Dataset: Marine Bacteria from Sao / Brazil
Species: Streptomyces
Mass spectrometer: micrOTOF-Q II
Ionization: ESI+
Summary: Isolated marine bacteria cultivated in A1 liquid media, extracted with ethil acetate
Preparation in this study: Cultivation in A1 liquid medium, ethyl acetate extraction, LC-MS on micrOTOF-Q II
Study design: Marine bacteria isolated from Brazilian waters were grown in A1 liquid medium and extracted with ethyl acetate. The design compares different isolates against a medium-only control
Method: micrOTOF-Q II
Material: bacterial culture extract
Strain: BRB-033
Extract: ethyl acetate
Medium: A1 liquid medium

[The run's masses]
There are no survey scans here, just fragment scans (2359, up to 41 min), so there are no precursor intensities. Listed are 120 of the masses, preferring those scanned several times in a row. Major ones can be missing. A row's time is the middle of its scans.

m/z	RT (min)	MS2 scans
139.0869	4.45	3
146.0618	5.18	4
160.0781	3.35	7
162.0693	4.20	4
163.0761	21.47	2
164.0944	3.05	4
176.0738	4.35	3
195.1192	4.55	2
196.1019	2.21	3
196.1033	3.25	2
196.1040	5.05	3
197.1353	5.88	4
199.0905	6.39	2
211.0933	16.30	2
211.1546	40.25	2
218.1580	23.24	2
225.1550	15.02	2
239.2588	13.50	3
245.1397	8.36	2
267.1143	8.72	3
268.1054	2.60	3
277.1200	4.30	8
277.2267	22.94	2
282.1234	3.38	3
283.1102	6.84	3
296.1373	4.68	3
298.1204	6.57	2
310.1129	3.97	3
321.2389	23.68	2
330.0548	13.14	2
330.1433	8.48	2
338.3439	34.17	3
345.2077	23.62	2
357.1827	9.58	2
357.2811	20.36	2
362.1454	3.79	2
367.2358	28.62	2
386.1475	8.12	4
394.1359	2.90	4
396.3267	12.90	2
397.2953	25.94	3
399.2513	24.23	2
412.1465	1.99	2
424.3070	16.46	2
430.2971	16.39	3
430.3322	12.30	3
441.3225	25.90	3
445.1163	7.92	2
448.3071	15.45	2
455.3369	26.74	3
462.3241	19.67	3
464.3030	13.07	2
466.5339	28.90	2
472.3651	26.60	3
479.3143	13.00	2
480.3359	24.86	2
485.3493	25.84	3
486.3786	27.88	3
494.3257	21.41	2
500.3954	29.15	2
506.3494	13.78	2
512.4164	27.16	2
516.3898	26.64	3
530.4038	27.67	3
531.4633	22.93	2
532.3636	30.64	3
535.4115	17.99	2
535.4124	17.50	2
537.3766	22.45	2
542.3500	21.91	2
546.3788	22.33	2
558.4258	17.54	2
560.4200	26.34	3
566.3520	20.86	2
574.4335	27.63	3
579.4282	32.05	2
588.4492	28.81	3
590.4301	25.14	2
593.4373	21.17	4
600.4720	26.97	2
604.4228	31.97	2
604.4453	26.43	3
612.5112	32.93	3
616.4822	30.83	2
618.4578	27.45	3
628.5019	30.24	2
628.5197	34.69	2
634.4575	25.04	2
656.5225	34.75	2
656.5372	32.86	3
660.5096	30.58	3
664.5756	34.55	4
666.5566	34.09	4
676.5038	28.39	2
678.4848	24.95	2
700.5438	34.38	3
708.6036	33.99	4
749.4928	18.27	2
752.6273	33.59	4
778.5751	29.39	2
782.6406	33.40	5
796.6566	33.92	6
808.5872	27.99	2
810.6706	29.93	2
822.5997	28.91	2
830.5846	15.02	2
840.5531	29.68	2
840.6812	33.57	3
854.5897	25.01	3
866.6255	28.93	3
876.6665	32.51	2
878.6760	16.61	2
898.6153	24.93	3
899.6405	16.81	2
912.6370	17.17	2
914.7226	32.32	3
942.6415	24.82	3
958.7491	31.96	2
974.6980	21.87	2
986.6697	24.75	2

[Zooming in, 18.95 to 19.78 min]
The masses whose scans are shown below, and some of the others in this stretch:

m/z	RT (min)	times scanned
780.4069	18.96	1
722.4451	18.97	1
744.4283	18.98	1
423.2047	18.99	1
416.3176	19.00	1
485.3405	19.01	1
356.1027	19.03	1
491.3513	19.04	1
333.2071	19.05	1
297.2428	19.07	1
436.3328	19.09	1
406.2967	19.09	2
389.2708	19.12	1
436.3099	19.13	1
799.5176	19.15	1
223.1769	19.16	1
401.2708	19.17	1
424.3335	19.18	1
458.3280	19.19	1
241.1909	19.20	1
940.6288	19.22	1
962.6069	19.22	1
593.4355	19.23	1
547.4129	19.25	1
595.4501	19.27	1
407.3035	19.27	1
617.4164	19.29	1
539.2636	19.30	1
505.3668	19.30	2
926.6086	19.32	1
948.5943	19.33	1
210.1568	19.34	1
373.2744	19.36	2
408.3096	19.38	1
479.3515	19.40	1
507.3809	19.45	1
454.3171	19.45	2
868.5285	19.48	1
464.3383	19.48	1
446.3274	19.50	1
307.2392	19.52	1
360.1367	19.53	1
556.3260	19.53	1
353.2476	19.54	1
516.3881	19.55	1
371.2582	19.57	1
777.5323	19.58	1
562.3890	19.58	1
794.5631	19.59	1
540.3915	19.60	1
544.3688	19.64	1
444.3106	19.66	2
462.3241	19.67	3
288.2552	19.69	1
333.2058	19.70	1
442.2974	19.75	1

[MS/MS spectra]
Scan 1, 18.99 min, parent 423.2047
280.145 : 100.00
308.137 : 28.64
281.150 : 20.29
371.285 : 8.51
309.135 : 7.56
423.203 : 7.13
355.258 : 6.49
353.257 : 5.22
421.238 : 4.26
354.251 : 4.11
C23H27N4O4+; most likely C23H26N4O4 as [M+H]+. No structure assigned. Confidence 0.92.
Chance of each structure for C23H26N4O4 [M+H]+:
- CCC(C)C(NC(=O)c1cc2c(cn1)[nH]c1ccccc12)C(=O)N1CCCC1C(=O)O: 0.18
- CC(C)CC(NC(=O)c1cc2c(cn1)[nH]c1ccccc12)C(=O)N1CCCC1C(=O)O: 0.15
- not listed: 0.67
Peak assignments:
- 423.203 precursor
- 308.137 C18H18N3O2+
- 280.145 C17H18N3O+

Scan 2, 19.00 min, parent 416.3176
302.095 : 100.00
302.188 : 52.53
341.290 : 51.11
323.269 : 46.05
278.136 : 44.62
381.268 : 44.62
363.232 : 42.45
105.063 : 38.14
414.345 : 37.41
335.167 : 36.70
Best ion formula, uncertain: C26H42NO3+. A better scan would help confirm this. Some main peaks are unassigned, so the spectrum may be mixed.

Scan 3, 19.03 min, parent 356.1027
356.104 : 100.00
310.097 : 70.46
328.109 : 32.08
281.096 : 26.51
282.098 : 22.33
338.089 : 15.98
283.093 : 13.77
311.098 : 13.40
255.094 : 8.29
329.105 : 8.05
C21H14N3O3+; most likely C21H13N3O3 as [M+H]+. No structure assigned. Confidence 0.95.
Chance of each structure for C21H13N3O3 [M+H]+:
- O=C(O)c1cc2c([nH]c3ccccc32)c(=O)c(-c2c[nH]c3ccccc23)n1: 0.33
- Pityriacitrin B, O=C(O)c1cc2c([nH]c3ccccc32)c(C(=O)c2c[nH]c3ccccc23)n1: 0.04
- not listed: 0.63
Peak assignments:
- 356.104 precursor
- 338.089 C21H12N3O2+ (H2O lost)
- 328.109 C20H14N3O2+ (CO lost)
- 310.097 C20H12N3O+ (CH2O2 lost)

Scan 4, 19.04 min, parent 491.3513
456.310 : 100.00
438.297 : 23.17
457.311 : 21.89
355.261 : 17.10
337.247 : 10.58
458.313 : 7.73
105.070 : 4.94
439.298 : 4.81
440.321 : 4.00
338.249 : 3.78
Losses from the precursor: H2O + NH3 to 456.310. Ranked ion formulas (unconfirmed): C28H47N2O5+, score 0.22. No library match.

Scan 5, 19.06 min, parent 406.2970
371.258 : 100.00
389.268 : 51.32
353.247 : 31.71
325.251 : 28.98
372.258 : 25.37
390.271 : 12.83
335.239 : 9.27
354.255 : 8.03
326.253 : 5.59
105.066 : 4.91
[M+NH4]+ of C24H36O4; best candidate, uncertain: 3,12-Diketocholanic acid, CC(CCC(=O)O)C1CCC2C3CCC4CC(=O)CCC4(C)C3CC(=O)C12C. Confidence 0.60. Class: Steroids and steroid derivatives.
Chance of each structure for C24H36O4 [M+NH4]+:
- 3,12-Diketocholanic acid, CC(CCC(=O)O)C1CCC2C3CCC4CC(=O)CCC4(C)C3CC(=O)C12C: 0.60
- 3,7-Diketocholanic acid, CC(CCC(=O)O)C1CCC2C3C(=O)CC4CC(=O)CCC4(C)C3CCC12C: 0.07
- 7,12-Dioxo-5beta-cholan-24-oic acid, CC(CCC(=O)O)C1CCC2C3C(=O)CC4CCCCC4(C)C3CC(=O)C12C: 0.03
- not listed: 0.30
Peak assignments:
- 389.268 C24H37O4+ (NH3 lost)
- 371.258 C24H35O3+ (H2O + NH3 lost)
- 353.247 C24H33O2+ (2 H2O + NH3 lost)
- 335.239 C24H31O+
- 325.251 C23H33O+

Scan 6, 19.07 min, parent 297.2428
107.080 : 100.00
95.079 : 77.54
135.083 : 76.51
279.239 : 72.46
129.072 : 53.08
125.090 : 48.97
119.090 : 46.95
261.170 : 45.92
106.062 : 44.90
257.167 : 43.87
Best ion formula, uncertain: C18H33O3+. Possibly formed in the source. Some main peaks are unassigned, so the spectrum may be mixed.

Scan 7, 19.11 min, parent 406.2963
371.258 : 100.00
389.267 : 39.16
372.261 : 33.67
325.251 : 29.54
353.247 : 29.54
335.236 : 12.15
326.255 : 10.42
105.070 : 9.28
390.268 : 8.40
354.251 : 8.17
[M+NH4]+ of C24H36O4; best candidate, uncertain: 3,12-Diketocholanic acid, CC(CCC(=O)O)C1CCC2C3CCC4CC(=O)CCC4(C)C3CC(=O)C12C. Confidence 0.61. Class: Steroids and steroid derivatives.
Chance of each structure for C24H36O4 [M+NH4]+:
- 3,12-Diketocholanic acid, CC(CCC(=O)O)C1CCC2C3CCC4CC(=O)CCC4(C)C3CC(=O)C12C: 0.61
- 3,7-Diketocholanic acid, CC(CCC(=O)O)C1CCC2C3C(=O)CC4CC(=O)CCC4(C)C3CCC12C: 0.08
- 3,6-Diketocholanic acid, CC(CCC(=O)O)C1CCC2C3CC(=O)C4CC(=O)CCC4(C)C3CCC12C: 0.03
- 7,12-Dioxo-5beta-cholan-24-oic acid, CC(CCC(=O)O)C1CCC2C3C(=O)CC4CCCCC4(C)C3CC(=O)C12C: 0.03
- not listed: 0.25
Peak assignments:
- 389.267 C24H37O4+ (NH3 lost)
- 371.258 C24H35O3+ (H2O + NH3 lost)
- 353.247 C24H33O2+ (2 H2O + NH3 lost)
- 335.236 C24H31O+
- 325.251 C23H33O+
- 105.070 C8H9+

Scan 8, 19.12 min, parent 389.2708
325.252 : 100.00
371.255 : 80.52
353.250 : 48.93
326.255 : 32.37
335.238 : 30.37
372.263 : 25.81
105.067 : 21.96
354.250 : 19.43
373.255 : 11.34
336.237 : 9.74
C24H37O4+; most likely C24H36O4 as [M+H]+. No structure assigned. Confidence 0.90.
Chance of each structure for C24H36O4 [M+H]+:
- 3,12-Diketocholanic acid, CC(CCC(=O)O)C1CCC2C3CCC4CC(=O)CCC4(C)C3CC(=O)C12C: 0.21
- 9(11),(5beta)-Cholenic acid-3alpha-ol-12-one, CC(CCC(=O)O)C1CCC2C3CCC4CC(O)CCC4(C)C3=CC(=O)C12C: 0.07
- 3alpha-Hydroxy-12-oxo-5beta-chol-8-en-24-oic Acid, CC(CCC(=O)O)C1CCC2C3=C(CC(=O)C21C)C1(C)CCC(O)CC1CC3: 0.04
- not listed: 0.68
Peak assignments:
- 371.255 C24H35O3+ (H2O lost)
- 335.238 C24H31O+ (3 H2O lost)
- 325.252 C23H33O+ (CH2O2 + H2O lost)

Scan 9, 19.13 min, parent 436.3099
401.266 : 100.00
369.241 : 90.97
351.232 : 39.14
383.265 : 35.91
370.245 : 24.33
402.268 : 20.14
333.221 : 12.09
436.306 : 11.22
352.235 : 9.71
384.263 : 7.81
Ion formula C25H42NO5+; adduct and structure open. Confidence 0.97. Class: Steroids and steroid derivatives.
Peak assignments:
- 436.306 precursor
- 401.266 C25H37O4+ (H2O + NH3 lost)
- 369.241 C24H33O3+
- 351.232 C24H31O2+
- 333.221 C24H29O+

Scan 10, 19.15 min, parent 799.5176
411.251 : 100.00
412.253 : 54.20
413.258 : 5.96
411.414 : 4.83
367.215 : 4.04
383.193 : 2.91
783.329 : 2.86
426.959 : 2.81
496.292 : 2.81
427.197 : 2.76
Comes out with scan 5, and together they fit one molecule, C24H36O4, as [M+NH4]+ there and [2M+Na]+ here. So this ion is probably C48H72NaO8+.
Peak assignments:
- 411.414 C27H55O2+

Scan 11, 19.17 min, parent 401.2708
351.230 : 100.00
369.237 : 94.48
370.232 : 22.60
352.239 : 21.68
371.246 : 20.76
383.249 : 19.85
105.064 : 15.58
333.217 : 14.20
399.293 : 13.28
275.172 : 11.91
Best ion formula, uncertain: C25H37O4+. Confidence 0.69. Class: Steroids and steroid derivatives.
Peak assignments:
- 369.237 C24H33O3+ (CH4O lost)
- 351.230 C24H31O2+
- 333.217 C24H29O+

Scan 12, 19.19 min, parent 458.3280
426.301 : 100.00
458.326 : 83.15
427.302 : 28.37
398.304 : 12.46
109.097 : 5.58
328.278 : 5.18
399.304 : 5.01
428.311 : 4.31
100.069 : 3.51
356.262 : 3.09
Losses from the precursor: CH4O to 426.301, C2H4O2 to 398.304. No formula scored well. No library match.

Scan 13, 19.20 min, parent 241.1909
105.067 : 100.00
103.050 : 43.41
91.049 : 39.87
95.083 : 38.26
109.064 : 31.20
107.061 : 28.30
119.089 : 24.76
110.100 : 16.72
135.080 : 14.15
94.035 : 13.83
Ranked ion formulas (unconfirmed): C13H25N2O2+, score 0.22. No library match.

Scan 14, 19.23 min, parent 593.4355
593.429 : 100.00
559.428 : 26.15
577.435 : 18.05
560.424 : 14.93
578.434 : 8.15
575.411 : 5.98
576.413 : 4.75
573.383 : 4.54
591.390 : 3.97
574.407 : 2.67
Ranked ion formulas (unconfirmed): C30H62N2O7P+, score 0.09. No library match.

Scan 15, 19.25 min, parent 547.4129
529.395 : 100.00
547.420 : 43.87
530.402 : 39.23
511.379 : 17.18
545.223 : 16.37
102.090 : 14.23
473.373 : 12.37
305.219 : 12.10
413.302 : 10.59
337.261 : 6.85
Losses from the precursor: H2O to 529.395. Ranked ion formulas (unconfirmed): C32H55N2O5+, score 0.19. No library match.

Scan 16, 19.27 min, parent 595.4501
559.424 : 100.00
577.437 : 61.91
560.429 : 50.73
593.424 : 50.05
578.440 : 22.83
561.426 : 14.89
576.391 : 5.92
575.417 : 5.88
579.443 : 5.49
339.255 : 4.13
C37H59N2O4+; most likely C37H58N2O4 as [M+H]+. No structure assigned. Confidence 0.86. Class: Steroids and steroid derivatives.
Chance of each structure for C37H58N2O4 [M+H]+:
- CC(CCC(=O)NCCCCCNC(=O)Cc1ccccc1)C1CCC2C3CCC4CC(O)CCC4(C)C3CC(O)C12C (in silico): 0.14
- not listed: 0.86
Peak assignments:
- 577.437 C37H57N2O3+ (H2O lost)
- 559.424 C37H55N2O2+ (2 H2O lost)

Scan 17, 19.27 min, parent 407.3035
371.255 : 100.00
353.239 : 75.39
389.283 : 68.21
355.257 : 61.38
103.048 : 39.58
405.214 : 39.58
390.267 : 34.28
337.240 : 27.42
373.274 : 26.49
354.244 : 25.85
No formula scored well. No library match.

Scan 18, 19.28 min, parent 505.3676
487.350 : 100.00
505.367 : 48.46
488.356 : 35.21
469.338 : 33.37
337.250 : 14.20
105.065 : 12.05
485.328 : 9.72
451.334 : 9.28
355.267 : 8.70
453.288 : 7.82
Best ion formula, uncertain: C29H49N2O5+. Confidence 0.60.
Peak assignments:
- 487.350 C29H47N2O4+ (H2O lost)
- 469.338 C29H45N2O3+ (2 H2O lost)
- 451.334 C29H43N2O2+ (3 H2O lost)
- 337.250 C19H33N2O3+
- 105.065 C3H9N2O2+

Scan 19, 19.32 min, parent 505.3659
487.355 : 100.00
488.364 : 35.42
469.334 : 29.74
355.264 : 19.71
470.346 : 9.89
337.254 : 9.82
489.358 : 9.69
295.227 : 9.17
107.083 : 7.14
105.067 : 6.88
Best ion formula, uncertain: C29H49N2O5+. Confidence 0.76. Class: Steroids and steroid derivatives.
Peak assignments:
- 487.355 C29H47N2O4+ (H2O lost)
- 355.264 C24H35O2+
- 295.227 C18H31O3+
- 105.067 C3H9N2O2+

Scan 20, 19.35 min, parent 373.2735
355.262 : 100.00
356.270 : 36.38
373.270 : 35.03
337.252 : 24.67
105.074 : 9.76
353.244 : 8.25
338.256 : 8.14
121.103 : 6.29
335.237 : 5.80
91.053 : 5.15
Ion formula C24H37O3+; adduct and structure open. Confidence 0.98.
Peak assignments:
- 373.270 precursor
- 355.262 C24H35O2+ (H2O lost)
- 337.252 C24H33O+ (2 H2O lost)
- 91.053 C7H7+

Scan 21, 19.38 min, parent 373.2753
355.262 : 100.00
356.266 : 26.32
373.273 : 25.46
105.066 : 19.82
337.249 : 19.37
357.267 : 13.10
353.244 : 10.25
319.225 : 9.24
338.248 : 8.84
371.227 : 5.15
C24H37O3+; most likely C24H36O3 as [M+H]+. No structure assigned. Confidence 0.80.
Peak assignments:
- 373.273 precursor
- 355.262 C24H35O2+ (H2O lost)
- 337.249 C24H33O+ (2 H2O lost)
- 319.225 C20H31O3+ (C4H6 lost)

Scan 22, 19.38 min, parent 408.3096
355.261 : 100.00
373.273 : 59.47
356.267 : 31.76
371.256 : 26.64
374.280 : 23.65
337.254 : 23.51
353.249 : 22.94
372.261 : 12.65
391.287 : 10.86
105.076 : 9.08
[M+NH4]+ of C24H38O4; best candidate, uncertain: 3a,7k-chenodeoxy-cholic-acid, CC(CCC(=O)O)C1CCC2C3C(=O)CC4CC(O)CCC4(C)C3CCC12C. Confidence 0.57. Class: Steroids and steroid derivatives.
Chance of each structure for C24H38O4 [M+NH4]+:
- 3a,7k-chenodeoxy-cholic-acid, CC(CCC(=O)O)C1CCC2C3C(=O)CC4CC(O)CCC4(C)C3CCC12C: 0.57
- 7alpha-hydroxy-3-oxo-5beta-cholan-24-oate, CC(CCC(=O)O)C1CCC2C3C(O)CC4CC(=O)CCC4(C)C3CCC12C: 0.12
- not listed: 0.31
Peak assignments:
- 373.273 C24H37O3+ (H2O + NH3 lost)
- 355.261 C24H35O2+ (2 H2O + NH3 lost)
- 337.254 C24H33O+

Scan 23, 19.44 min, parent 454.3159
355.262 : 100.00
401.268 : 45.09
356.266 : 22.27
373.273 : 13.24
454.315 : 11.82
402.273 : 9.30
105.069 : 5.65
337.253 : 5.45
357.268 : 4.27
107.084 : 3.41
C25H44NO6+; most likely C25H40O6 as [M+NH4]+. No structure assigned. Confidence 0.98. Class: Steroids and steroid derivatives.
Chance of each structure for C25H40O6 [M+NH4]+:
- CC(CCC(=O)O)C1CCC2C3C(O)CC4CC(OC=O)CCC4(C)C3CC(O)C12C (in silico): 0.08
- CC(CC(C(=O)O)C(=O)O)C1CCC2C3CCC4CC(O)CCC4(C)C3CC(O)C12C: 0.06
- not listed: 0.86
Peak assignments:
- 454.315 precursor
- 401.268 C25H37O4+ (2 H2O + NH3 lost)
- 373.273 C24H37O3+
- 355.262 C24H35O2+
- 337.253 C24H33O+
- 105.069 C8H9+

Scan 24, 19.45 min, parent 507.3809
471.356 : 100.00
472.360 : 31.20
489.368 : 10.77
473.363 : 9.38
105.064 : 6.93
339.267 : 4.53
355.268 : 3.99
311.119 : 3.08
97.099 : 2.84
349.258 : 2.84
C29H51N2O5+; most likely C29H50N2O5 as [M+H]+. No structure assigned. Confidence 0.83.
Peak assignments:
- 489.368 C29H49N2O4+ (H2O lost)
- 471.356 C29H47N2O3+ (2 H2O lost)
- 105.064 C3H9N2O2+

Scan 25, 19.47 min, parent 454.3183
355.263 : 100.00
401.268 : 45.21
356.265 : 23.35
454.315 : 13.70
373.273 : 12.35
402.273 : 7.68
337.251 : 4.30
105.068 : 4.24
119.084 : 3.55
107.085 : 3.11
C25H44NO6+; most likely C25H40O6 as [M+NH4]+. No structure assigned. Confidence 0.98. Class: Steroids and steroid derivatives.
Chance of each structure for C25H40O6 [M+NH4]+:
- CC(CCC(=O)O)C1CCC2C3C(O)CC4CC(OC=O)CCC4(C)C3CC(O)C12C (in silico): 0.08
- CC(CC(C(=O)O)C(=O)O)C1CCC2C3CCC4CC(O)CCC4(C)C3CC(O)C12C: 0.06
- not listed: 0.86
Peak assignments:
- 454.315 precursor
- 401.268 C25H37O4+ (2 H2O + NH3 lost)
- 373.273 C24H37O3+
- 355.263 C24H35O2+
- 337.251 C24H33O+
- 105.068 C8H9+

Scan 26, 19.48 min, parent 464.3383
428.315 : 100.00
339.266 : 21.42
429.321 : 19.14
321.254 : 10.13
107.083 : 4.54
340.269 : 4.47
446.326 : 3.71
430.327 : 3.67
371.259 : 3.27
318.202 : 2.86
Ion formula C27H46NO5+; adduct and structure open. Confidence 1.00. Class: Steroids and steroid derivatives.
Peak assignments:
- 428.315 C27H42NO3+ (2 H2O lost)
- 339.266 C24H35O+
- 321.254 C24H33+
- 107.083 C8H11+

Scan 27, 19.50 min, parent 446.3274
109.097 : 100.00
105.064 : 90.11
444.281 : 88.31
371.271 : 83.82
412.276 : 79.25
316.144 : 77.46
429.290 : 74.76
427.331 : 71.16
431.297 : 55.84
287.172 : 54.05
Ion formula C27H44NO4+; adduct and structure open. This ion alone may not settle the call. Some main peaks are unassigned, so the spectrum may be mixed.

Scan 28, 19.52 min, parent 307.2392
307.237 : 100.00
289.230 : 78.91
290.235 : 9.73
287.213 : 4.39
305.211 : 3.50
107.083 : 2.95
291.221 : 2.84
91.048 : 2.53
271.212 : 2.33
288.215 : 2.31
Ranked ion formulas (unconfirmed): C16H36O3P+, score 0.11. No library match.

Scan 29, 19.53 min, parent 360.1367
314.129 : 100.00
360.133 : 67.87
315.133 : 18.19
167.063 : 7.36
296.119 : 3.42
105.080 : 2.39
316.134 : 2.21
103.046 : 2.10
[M+H]+ of C21H17N3O3; best candidate, uncertain: O=C(NC(Cc1ccccc1)C(=O)O)c1nccc2c1[nH]c1ccccc12. Confidence 0.64.
Chance of each structure for C21H17N3O3 [M+H]+:
- O=C(NC(Cc1ccccc1)C(=O)O)c1nccc2c1[nH]c1ccccc12: 0.64
- O=C(NC(Cc1ccccc1)C(=O)O)c1cc2c(cn1)[nH]c1ccccc12: 0.04
- not listed: 0.32
Peak assignments:
- 360.133 precursor
- 314.129 C20H16N3O+ (CH2O2 lost)

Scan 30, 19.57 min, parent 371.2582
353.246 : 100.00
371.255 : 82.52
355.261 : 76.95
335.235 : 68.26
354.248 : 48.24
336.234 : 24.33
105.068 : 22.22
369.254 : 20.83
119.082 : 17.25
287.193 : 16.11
Best ion formula, uncertain: C24H35O3+. This spectrum alone may not be enough to confirm it. Confidence 0.53.
Peak assignments:
- 371.255 precursor
- 353.246 C24H33O2+ (H2O lost)
- 335.235 C24H31O+ (2 H2O lost)
- 105.068 C8H9+

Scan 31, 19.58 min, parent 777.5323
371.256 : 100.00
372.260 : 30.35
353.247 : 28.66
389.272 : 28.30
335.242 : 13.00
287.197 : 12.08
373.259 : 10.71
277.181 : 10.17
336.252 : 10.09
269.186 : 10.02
No formula scored well. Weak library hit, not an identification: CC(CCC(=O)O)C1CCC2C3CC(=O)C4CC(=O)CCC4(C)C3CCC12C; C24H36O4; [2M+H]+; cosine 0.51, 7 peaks.

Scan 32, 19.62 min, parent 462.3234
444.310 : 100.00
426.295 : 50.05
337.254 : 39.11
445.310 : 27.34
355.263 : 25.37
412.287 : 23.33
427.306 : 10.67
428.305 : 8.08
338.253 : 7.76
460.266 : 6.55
C27H44NO5+; most likely C27H43NO5 as [M+H]+. No structure assigned. Confidence 0.86.
Chance of each structure for C27H43NO5 [M+H]+:
- COC(=O)CNC(=O)CCC(C)C1CCC2C3C(O)CC4CC(=O)CCC4(C)C3CCC12C: 0.34
- COC(=O)CNC(=O)CCC(C)C1CCC2C3CCC4CC(=O)CCC4(C)C3CC(O)C12C (in silico): 0.03
- not listed: 0.63
Peak assignments:
- 444.310 C27H42NO4+ (H2O lost)
- 426.295 C27H40NO3+ (2 H2O lost)
- 412.287 C26H38NO3+
- 355.263 C24H35O2+
- 337.254 C24H33O+

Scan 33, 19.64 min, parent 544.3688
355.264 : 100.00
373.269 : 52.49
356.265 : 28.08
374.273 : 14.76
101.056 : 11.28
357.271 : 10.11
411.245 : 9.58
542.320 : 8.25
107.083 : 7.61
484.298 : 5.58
C32H50NO6+; most likely C32H46O6 as [M+NH4]+. No structure assigned. Confidence 0.72. Class: Steroids and steroid derivatives.
Peak assignments:
- 484.298 C29H42NO5+ (C3H8O lost)
- 373.269 C24H37O3+
- 355.264 C24H35O2+

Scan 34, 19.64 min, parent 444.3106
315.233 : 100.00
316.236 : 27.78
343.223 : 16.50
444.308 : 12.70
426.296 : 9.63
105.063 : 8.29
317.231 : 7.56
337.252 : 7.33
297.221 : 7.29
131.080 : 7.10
Best ion formula, uncertain: C27H42NO4+. This ion alone may not settle the call. Confidence 0.74.
Peak assignments:
- 444.308 precursor
- 426.296 C27H40NO3+ (H2O lost)
- 343.223 C22H31O3+
- 337.252 C24H33O+
- 315.233 C21H31O2+
- 297.221 C21H29O+

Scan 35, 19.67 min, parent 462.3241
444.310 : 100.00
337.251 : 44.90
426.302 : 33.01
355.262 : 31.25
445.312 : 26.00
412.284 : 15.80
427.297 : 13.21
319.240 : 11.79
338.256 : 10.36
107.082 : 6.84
C27H44NO5+; most likely C27H43NO5 as [M+H]+. No structure assigned. Confidence 0.87. Class: Steroids and steroid derivatives.
Chance of each structure for C27H43NO5 [M+H]+:
- COC(=O)CNC(=O)CCC(C)C1CCC2C3C(O)CC4CC(=O)CCC4(C)C3CCC12C: 0.34
- COC(=O)CNC(=O)CCC(C)C1CCC2C3CCC4CC(=O)CCC4(C)C3CC(O)C12C (in silico): 0.03
- not listed: 0.63
Peak assignments:
- 444.310 C27H42NO4+ (H2O lost)
- 426.302 C27H40NO3+ (2 H2O lost)
- 412.284 C26H38NO3+
- 355.262 C24H35O2+
- 337.251 C24H33O+
- 319.240 C24H31+

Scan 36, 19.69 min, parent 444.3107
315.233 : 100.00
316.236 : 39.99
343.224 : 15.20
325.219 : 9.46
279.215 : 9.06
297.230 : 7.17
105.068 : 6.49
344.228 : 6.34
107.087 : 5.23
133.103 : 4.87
Ion formula C27H42NO4+; adduct and structure open. This ion alone may not settle the call. Confidence 0.92.
Peak assignments:
- 343.224 C22H31O3+
- 315.233 C21H31O2+
- 105.068 C8H9+

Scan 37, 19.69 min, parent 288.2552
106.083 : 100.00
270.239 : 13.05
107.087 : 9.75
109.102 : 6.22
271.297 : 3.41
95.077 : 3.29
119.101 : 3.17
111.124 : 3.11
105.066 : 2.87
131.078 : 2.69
C16H34NO3+; most likely C16H33NO3 as [M+H]+. No structure assigned. Some main peaks are unassigned, so the spectrum may be mixed.

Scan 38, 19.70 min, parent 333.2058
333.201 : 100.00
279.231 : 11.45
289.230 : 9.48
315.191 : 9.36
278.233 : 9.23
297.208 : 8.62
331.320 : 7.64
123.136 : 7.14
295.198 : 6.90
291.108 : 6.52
Losses from the precursor: H2O to 315.191. No formula scored well. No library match.

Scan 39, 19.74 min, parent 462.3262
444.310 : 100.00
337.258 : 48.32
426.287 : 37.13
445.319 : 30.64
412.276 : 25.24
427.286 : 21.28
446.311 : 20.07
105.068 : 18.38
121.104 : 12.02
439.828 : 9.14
Best ion formula, uncertain: C27H44NO5+. Confidence 0.62.
Peak assignments:
- 444.310 C27H42NO4+ (H2O lost)
- 427.286 C27H39O4+ (H2O + NH3 lost)
- 105.068 C8H9+

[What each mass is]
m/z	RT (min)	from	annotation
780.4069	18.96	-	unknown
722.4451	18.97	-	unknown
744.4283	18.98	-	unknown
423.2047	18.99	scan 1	probably C23H26N4O4 [M+H]+
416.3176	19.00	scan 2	tentatively C26H42NO3+ (the spectrum may be mixed)
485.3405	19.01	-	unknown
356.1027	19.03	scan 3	probably C21H13N3O3 [M+H]+
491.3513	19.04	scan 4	unknown
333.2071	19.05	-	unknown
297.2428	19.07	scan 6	tentatively C18H33O3+ (the spectrum may be mixed)
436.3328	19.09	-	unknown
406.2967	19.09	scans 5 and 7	tentatively 3,12-Diketocholanic acid, C24H36O4 [M+NH4]+
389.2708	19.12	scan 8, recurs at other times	probably C24H36O4 [M+H]+ (perhaps background, or a peak's tail)
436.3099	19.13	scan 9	C25H42NO5+
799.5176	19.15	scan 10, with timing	probably [2M+Na]+ of the molecule that gives 406.2967 (tentatively 3,12-Diketocholanic acid)
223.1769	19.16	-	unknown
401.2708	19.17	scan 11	tentatively C25H37O4+
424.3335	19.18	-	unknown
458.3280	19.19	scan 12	unknown
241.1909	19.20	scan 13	unknown
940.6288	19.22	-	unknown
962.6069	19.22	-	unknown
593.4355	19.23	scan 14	unknown
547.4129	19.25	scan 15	unknown
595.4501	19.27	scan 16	probably C37H58N2O4 [M+H]+
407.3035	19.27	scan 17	unknown
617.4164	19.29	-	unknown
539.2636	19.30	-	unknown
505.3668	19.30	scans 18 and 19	tentatively C29H49N2O5+
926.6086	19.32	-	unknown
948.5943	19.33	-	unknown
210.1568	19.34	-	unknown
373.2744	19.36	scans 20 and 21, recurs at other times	probably C24H36O3 [M+H]+ (perhaps background, or a peak's tail)
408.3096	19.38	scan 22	tentatively 3a,7k-chenodeoxy-cholic-acid, C24H38O4 [M+NH4]+
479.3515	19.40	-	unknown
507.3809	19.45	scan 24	probably C29H50N2O5 [M+H]+
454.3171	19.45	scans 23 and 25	probably C25H40O6 [M+NH4]+
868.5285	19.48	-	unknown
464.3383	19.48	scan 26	C27H46NO5+
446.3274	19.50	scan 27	probably C27H44NO4+ (the spectrum may be mixed)
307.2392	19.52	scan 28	unknown
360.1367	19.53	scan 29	tentatively O=C(NC(Cc1ccccc1)C(=O)O)c1nccc2c1[nH]c1ccccc12, C21H17N3O3 [M+H]+
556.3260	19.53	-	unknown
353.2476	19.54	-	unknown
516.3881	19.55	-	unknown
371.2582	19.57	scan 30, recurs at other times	tentatively C24H35O3+ (perhaps background, or a peak's tail)
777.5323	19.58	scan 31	unknown
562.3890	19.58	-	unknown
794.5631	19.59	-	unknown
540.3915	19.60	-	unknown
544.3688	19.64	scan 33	probably C32H46O6 [M+NH4]+
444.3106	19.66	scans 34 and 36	tentatively C27H42NO4+
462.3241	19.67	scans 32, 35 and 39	probably C27H43NO5 [M+H]+
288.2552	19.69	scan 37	probably C16H33NO3 [M+H]+ (the spectrum may be mixed)
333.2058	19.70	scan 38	unknown
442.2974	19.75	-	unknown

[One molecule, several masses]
- At 19.09 min, 2 masses probably come from one molecule, tentatively 3,12-Diketocholanic acid (C24H36O4): 406.2967 [M+NH4]+ and 799.5176 [2M+Na]+.